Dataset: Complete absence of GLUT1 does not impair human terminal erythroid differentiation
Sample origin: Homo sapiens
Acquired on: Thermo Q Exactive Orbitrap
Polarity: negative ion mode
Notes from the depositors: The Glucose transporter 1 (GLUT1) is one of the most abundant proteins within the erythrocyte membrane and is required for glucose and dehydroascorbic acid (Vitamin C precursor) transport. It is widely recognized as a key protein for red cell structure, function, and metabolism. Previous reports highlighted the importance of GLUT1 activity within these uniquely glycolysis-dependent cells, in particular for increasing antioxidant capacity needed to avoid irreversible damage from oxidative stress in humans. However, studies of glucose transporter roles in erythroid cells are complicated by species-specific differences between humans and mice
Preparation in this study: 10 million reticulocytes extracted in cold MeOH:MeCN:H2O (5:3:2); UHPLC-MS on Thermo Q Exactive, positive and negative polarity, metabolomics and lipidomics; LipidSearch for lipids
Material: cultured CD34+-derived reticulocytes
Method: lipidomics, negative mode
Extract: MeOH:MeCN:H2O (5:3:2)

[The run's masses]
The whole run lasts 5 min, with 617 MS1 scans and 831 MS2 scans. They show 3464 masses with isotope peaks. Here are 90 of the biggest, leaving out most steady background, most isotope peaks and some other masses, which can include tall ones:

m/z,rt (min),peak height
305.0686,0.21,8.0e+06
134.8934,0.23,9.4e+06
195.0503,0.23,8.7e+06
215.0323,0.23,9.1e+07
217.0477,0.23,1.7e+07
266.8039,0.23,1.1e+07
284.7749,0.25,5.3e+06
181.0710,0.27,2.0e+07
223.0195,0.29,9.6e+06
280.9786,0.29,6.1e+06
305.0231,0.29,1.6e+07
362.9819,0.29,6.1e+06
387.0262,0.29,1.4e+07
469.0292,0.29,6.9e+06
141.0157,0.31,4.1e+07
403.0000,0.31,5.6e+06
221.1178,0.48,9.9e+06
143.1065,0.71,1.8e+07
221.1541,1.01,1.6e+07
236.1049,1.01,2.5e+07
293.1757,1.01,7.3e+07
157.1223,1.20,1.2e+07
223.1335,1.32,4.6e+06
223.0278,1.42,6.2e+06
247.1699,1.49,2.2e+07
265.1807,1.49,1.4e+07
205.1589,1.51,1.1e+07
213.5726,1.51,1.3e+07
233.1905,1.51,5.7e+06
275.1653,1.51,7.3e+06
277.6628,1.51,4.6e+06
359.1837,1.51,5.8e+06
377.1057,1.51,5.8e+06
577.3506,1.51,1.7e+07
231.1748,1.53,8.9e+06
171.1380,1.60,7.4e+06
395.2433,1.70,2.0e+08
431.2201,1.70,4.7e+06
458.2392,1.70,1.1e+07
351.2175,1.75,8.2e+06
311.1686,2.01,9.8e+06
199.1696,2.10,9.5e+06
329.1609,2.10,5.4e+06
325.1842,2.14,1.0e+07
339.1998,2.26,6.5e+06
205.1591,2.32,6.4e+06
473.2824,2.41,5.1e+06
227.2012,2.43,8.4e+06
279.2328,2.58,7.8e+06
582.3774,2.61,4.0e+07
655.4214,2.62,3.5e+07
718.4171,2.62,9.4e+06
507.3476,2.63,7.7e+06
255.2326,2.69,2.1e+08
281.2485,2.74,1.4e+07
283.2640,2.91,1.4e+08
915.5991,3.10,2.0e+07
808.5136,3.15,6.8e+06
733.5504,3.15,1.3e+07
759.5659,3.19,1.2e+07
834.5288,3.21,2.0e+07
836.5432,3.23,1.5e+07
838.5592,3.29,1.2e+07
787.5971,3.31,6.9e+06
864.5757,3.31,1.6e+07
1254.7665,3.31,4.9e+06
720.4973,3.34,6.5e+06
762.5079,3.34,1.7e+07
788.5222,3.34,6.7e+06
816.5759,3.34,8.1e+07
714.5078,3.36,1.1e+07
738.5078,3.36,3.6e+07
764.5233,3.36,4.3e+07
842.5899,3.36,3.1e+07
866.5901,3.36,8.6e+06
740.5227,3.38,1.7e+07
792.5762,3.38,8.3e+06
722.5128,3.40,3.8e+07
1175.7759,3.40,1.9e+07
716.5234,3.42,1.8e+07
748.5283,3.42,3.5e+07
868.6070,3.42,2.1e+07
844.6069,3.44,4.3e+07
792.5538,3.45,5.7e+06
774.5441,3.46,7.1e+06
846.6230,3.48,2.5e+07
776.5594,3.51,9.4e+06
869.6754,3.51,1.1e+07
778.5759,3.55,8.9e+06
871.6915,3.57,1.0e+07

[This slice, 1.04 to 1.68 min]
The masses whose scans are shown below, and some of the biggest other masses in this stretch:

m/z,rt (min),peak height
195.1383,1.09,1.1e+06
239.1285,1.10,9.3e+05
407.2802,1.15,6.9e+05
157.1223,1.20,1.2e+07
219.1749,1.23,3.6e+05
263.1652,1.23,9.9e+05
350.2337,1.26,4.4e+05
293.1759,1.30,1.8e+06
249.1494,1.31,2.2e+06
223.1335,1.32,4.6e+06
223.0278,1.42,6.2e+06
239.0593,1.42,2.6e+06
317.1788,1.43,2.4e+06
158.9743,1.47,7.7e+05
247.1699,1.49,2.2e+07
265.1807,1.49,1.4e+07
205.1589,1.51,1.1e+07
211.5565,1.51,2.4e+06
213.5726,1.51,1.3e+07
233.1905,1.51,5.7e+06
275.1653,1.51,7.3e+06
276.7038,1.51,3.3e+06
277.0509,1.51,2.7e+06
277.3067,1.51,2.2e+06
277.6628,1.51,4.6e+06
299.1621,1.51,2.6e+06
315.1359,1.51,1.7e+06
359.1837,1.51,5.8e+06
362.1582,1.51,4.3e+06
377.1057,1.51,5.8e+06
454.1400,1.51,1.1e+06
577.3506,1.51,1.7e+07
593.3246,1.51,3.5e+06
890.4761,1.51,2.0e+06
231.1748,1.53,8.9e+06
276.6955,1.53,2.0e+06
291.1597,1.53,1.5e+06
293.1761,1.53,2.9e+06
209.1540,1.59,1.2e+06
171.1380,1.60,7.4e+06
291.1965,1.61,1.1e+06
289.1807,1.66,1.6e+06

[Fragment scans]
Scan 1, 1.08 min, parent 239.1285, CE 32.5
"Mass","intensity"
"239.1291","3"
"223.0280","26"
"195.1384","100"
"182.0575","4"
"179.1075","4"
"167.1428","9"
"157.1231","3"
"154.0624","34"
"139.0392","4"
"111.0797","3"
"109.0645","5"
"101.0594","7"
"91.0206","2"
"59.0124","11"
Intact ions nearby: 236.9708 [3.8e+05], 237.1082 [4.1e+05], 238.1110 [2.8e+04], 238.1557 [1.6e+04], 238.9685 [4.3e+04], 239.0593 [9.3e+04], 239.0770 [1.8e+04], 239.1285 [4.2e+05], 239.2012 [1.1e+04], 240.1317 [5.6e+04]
Ion C13H19O4-, likely [M-H]- of C13H20O4; structure open.
Assigned peaks: 239.1291 C13H19O4- (precursor); 195.1384 C12H19O2- loss of CO2; 167.1428 C11H19O- loss of C2O3; 154.0624 C8H10O3-•
Candidates for C13H20O4 [M-H]-, with the chance of each: CC(C)CC(=O)C1=C(O)C(CC(C)C)OC1=O: 0.07; CC(C)(C)C(=O)C1(O)OC(=O)C=C1C(C)(C)C (in silico): 0.07; none of these: 0.86

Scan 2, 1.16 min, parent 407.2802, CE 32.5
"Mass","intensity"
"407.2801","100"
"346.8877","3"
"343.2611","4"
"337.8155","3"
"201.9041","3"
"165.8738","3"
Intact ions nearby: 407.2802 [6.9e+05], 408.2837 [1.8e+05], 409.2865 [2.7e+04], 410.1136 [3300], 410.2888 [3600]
Ion C24H39O5-, likely [M-H]- of C24H40O5; structure open.

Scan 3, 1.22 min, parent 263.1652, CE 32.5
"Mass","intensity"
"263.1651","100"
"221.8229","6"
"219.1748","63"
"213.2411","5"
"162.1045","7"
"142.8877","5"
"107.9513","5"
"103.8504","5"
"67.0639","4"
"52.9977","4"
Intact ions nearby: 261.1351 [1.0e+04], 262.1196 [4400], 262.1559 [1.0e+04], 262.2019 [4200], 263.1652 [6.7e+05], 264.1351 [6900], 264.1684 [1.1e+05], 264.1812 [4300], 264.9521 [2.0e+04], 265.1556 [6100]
The ion is C16H23O3-.
Assigned peaks: 263.1651 C16H23O3- (precursor); 219.1748 C15H23O- loss of CO2; 162.1045 C11H14O-•

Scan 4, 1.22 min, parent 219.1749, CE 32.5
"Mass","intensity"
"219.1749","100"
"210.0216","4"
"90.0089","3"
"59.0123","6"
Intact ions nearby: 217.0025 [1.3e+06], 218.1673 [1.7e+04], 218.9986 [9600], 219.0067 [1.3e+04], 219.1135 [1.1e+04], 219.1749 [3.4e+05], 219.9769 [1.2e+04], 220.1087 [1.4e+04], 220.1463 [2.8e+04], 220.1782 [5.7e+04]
Appears at about the same time as scan 3, whose fragments include this mass, so it may be a piece broken off in the ion source. From this scan alone: The ion is C15H23O-. Possibly formed in the source.

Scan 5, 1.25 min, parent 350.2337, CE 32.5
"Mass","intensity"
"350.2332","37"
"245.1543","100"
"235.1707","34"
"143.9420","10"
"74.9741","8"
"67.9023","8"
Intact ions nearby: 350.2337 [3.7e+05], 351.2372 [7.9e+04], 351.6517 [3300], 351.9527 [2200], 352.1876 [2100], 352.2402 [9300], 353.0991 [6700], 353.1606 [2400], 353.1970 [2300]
The ion is C20H32NO4-.
Assigned peaks: 350.2332 C20H32NO4- (precursor); 245.1543 C16H21O2-; 235.1707 C15H23O2-

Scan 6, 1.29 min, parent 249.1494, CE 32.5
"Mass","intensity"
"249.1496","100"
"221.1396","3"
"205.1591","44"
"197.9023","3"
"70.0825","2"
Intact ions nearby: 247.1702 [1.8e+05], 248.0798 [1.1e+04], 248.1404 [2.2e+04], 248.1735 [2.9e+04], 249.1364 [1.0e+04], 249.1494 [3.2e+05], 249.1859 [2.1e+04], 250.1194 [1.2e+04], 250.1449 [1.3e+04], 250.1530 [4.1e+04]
Ion C15H21O3-, likely [M-H]- of C15H22O3; structure open.
Assigned peaks: 249.1496 C15H21O3- (precursor); 205.1591 C14H21O- loss of CO2

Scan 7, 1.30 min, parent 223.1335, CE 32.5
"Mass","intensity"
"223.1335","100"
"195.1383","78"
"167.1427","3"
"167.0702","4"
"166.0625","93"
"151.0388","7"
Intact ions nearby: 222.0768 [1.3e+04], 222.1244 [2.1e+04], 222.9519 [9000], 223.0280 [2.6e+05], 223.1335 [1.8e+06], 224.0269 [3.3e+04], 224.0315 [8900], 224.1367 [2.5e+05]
Ion C13H19O3-, likely [M-H]- of C13H20O3; structure open.
Assigned peaks: 223.1335 C13H19O3- (precursor); 195.1383 C12H19O2- loss of CO; 167.0702 C9H11O3- loss of C4H8; 166.0625 C9H10O3-•; 151.0388 C8H7O3- loss of C5H12

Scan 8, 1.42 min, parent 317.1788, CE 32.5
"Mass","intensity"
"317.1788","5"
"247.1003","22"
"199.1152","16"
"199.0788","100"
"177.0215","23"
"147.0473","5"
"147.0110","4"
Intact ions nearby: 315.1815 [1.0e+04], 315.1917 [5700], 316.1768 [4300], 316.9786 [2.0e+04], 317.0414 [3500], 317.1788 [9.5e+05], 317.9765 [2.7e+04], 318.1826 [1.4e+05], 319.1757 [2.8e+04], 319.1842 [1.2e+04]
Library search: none. Formula candidates: C16H29O4S-, score 0.47.

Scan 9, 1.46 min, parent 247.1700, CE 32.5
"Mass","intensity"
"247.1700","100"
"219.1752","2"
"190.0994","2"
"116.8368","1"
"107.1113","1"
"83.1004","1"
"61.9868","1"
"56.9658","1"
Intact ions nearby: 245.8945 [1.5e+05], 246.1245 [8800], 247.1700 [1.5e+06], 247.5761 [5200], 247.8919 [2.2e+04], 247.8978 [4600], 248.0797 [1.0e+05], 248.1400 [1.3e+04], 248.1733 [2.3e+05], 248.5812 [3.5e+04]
Best ion formula, uncertain: C16H23O2-.
Assigned peaks: 247.1700 C16H23O2- (precursor); 219.1752 C15H23O- loss of CO; 190.0994 C12H14O2-•

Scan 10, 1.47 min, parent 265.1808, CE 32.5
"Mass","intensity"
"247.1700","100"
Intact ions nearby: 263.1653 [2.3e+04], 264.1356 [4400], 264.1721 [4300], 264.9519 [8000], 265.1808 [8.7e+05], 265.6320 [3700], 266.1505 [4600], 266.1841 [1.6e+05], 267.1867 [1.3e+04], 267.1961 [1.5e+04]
Ion C16H25O3-, likely [M-H]- of C16H26O3; structure open.
Assigned peaks: 247.1700 C16H23O2- loss of H2O
Candidates for C16H26O3 [M-H]-, with the chance of each: 1-(3,5-ditert-butyl-4-hydroxyphenyl)ethane-1,2-diol, CC(C)(C)c1cc(C(O)CO)cc(C(C)(C)C)c1O: 0.19; none of these: 0.81

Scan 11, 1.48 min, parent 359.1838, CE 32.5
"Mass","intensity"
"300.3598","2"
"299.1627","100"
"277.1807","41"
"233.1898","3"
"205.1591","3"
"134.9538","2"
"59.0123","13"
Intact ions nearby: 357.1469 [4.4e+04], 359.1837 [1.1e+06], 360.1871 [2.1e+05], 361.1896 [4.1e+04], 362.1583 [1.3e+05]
Best ion formula, uncertain: C19H28NaO5-. Another ion of the same compound would help confirm this.
Assigned peaks: 299.1627 C17H24NaO3- loss of C2H4O2; 277.1807 C17H25O3- loss of C2H3NaO2

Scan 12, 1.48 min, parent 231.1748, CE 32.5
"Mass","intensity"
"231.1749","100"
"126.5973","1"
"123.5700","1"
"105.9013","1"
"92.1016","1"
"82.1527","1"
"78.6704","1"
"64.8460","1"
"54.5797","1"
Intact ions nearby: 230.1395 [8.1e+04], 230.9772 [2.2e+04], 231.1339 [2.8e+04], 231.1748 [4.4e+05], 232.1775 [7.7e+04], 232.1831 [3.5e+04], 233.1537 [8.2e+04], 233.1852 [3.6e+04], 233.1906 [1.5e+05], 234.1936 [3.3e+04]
The ion is C16H23O-. Possibly formed in the source.

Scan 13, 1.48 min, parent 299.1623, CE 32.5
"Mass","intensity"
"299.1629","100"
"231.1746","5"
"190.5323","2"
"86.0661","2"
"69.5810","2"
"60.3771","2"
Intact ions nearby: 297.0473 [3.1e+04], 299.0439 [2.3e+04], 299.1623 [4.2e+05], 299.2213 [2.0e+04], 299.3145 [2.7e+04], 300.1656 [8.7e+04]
Comes out with scan 11, whose fragments include this mass, so it may be a piece formed before the scan. Without that clue: Best ion formula, uncertain: C17H24NaO3-. Another ion of the same compound would help confirm this.

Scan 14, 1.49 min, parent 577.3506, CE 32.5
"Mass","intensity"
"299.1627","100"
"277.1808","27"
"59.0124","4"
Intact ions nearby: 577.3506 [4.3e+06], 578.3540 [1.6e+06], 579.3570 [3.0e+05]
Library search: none. No confident formula.

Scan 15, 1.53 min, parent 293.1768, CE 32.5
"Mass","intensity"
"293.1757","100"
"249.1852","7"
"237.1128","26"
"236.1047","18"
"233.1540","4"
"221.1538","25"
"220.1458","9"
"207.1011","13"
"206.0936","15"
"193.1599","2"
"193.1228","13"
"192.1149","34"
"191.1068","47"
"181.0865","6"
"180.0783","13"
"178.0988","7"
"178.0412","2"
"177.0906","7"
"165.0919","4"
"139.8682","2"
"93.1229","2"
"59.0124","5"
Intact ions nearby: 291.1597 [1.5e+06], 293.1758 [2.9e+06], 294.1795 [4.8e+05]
The ion is C17H25O4-.
Assigned peaks: 293.1757 C17H25O4- (precursor); 249.1852 C16H25O2- loss of CO2; 237.1128 C13H17O4- loss of C4H8; 236.1047 C13H16O4-•; 233.1540 C15H21O2- loss of C2H4O2; 221.1538 C14H21O2- loss of C3H4O2; 220.1458 C14H20O2-•; 207.1011 C12H15O3- loss of C5H10O; 206.0936 C12H14O3-•; 193.1599 C13H21O-; 193.1228 C12H17O2-; 192.1149 C12H16O2-•; 191.1068 C12H15O2-; 181.0865 C10H13O3-; 180.0783 C10H12O3-•; 178.0988 C11H14O2-•; 177.0906 C11H13O2-; 165.0919 C10H13O2-

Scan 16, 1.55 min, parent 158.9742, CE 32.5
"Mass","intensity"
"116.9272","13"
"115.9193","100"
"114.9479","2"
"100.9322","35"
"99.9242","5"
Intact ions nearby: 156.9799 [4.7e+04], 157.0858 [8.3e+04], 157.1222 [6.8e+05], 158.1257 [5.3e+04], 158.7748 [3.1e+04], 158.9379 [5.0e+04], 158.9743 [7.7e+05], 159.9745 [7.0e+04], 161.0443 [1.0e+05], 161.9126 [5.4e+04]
Reads as inorganic or metal-containing ion.

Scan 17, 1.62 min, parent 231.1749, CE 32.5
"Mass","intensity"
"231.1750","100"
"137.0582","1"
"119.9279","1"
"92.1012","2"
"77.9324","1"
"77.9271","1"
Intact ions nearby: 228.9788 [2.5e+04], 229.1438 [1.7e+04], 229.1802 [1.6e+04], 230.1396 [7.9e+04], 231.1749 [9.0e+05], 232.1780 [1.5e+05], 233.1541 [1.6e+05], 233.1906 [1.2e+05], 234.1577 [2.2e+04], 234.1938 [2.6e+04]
Best ion formula, uncertain: C16H23O-. Possibly formed in the source.

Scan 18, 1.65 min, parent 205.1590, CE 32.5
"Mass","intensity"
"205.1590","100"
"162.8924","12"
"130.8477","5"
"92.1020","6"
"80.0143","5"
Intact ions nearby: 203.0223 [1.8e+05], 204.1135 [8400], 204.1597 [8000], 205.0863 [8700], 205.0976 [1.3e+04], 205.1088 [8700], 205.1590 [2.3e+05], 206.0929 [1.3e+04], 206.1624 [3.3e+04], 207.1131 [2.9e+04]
The ion is C14H21O-. Possibly formed in the source.

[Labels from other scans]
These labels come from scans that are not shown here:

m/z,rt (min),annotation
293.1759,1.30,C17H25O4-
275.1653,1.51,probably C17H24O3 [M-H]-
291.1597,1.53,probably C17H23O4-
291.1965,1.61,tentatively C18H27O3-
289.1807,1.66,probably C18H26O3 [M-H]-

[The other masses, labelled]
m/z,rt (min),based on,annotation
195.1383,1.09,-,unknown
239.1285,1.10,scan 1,probably C13H20O4 [M-H]-
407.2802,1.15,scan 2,probably C24H40O5 [M-H]-
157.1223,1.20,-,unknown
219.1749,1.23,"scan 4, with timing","C15H23O-, probably an in-source fragment of the molecule that gives 263.1652 (C16H23O3-)"
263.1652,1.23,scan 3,C16H23O3-
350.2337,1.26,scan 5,C20H32NO4-
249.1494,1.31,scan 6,probably C15H22O3 [M-H]-
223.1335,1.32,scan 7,probably C13H20O3 [M-H]-
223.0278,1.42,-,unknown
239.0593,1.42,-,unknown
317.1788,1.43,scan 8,unknown
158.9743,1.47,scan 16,probably an inorganic or metal-containing ion
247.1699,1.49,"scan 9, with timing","C16H23O2-, probably an in-source fragment of the molecule that gives 265.1807 (C16H26O3)"
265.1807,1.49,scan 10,probably C16H26O3 [M-H]-
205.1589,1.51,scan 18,probably C14H21O-
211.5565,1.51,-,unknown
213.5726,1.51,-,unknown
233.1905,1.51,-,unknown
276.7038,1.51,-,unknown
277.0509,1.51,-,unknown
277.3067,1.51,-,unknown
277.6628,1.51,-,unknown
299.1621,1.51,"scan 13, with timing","C17H24NaO3-, probably an in-source fragment of the molecule that gives 359.1837 (tentatively C19H28NaO5-)"
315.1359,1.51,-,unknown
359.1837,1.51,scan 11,tentatively C19H28NaO5-
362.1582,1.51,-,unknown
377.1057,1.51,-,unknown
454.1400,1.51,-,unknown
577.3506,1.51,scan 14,unknown
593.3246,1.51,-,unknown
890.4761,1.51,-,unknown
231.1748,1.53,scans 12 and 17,probably C16H23O-
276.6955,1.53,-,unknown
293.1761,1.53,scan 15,C17H25O4-
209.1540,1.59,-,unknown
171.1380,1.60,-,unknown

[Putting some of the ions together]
- At 1.49 min, 2 masses probably come from one molecule, C16H26O3: 265.1807 [M-H]- and 247.1699 fragment.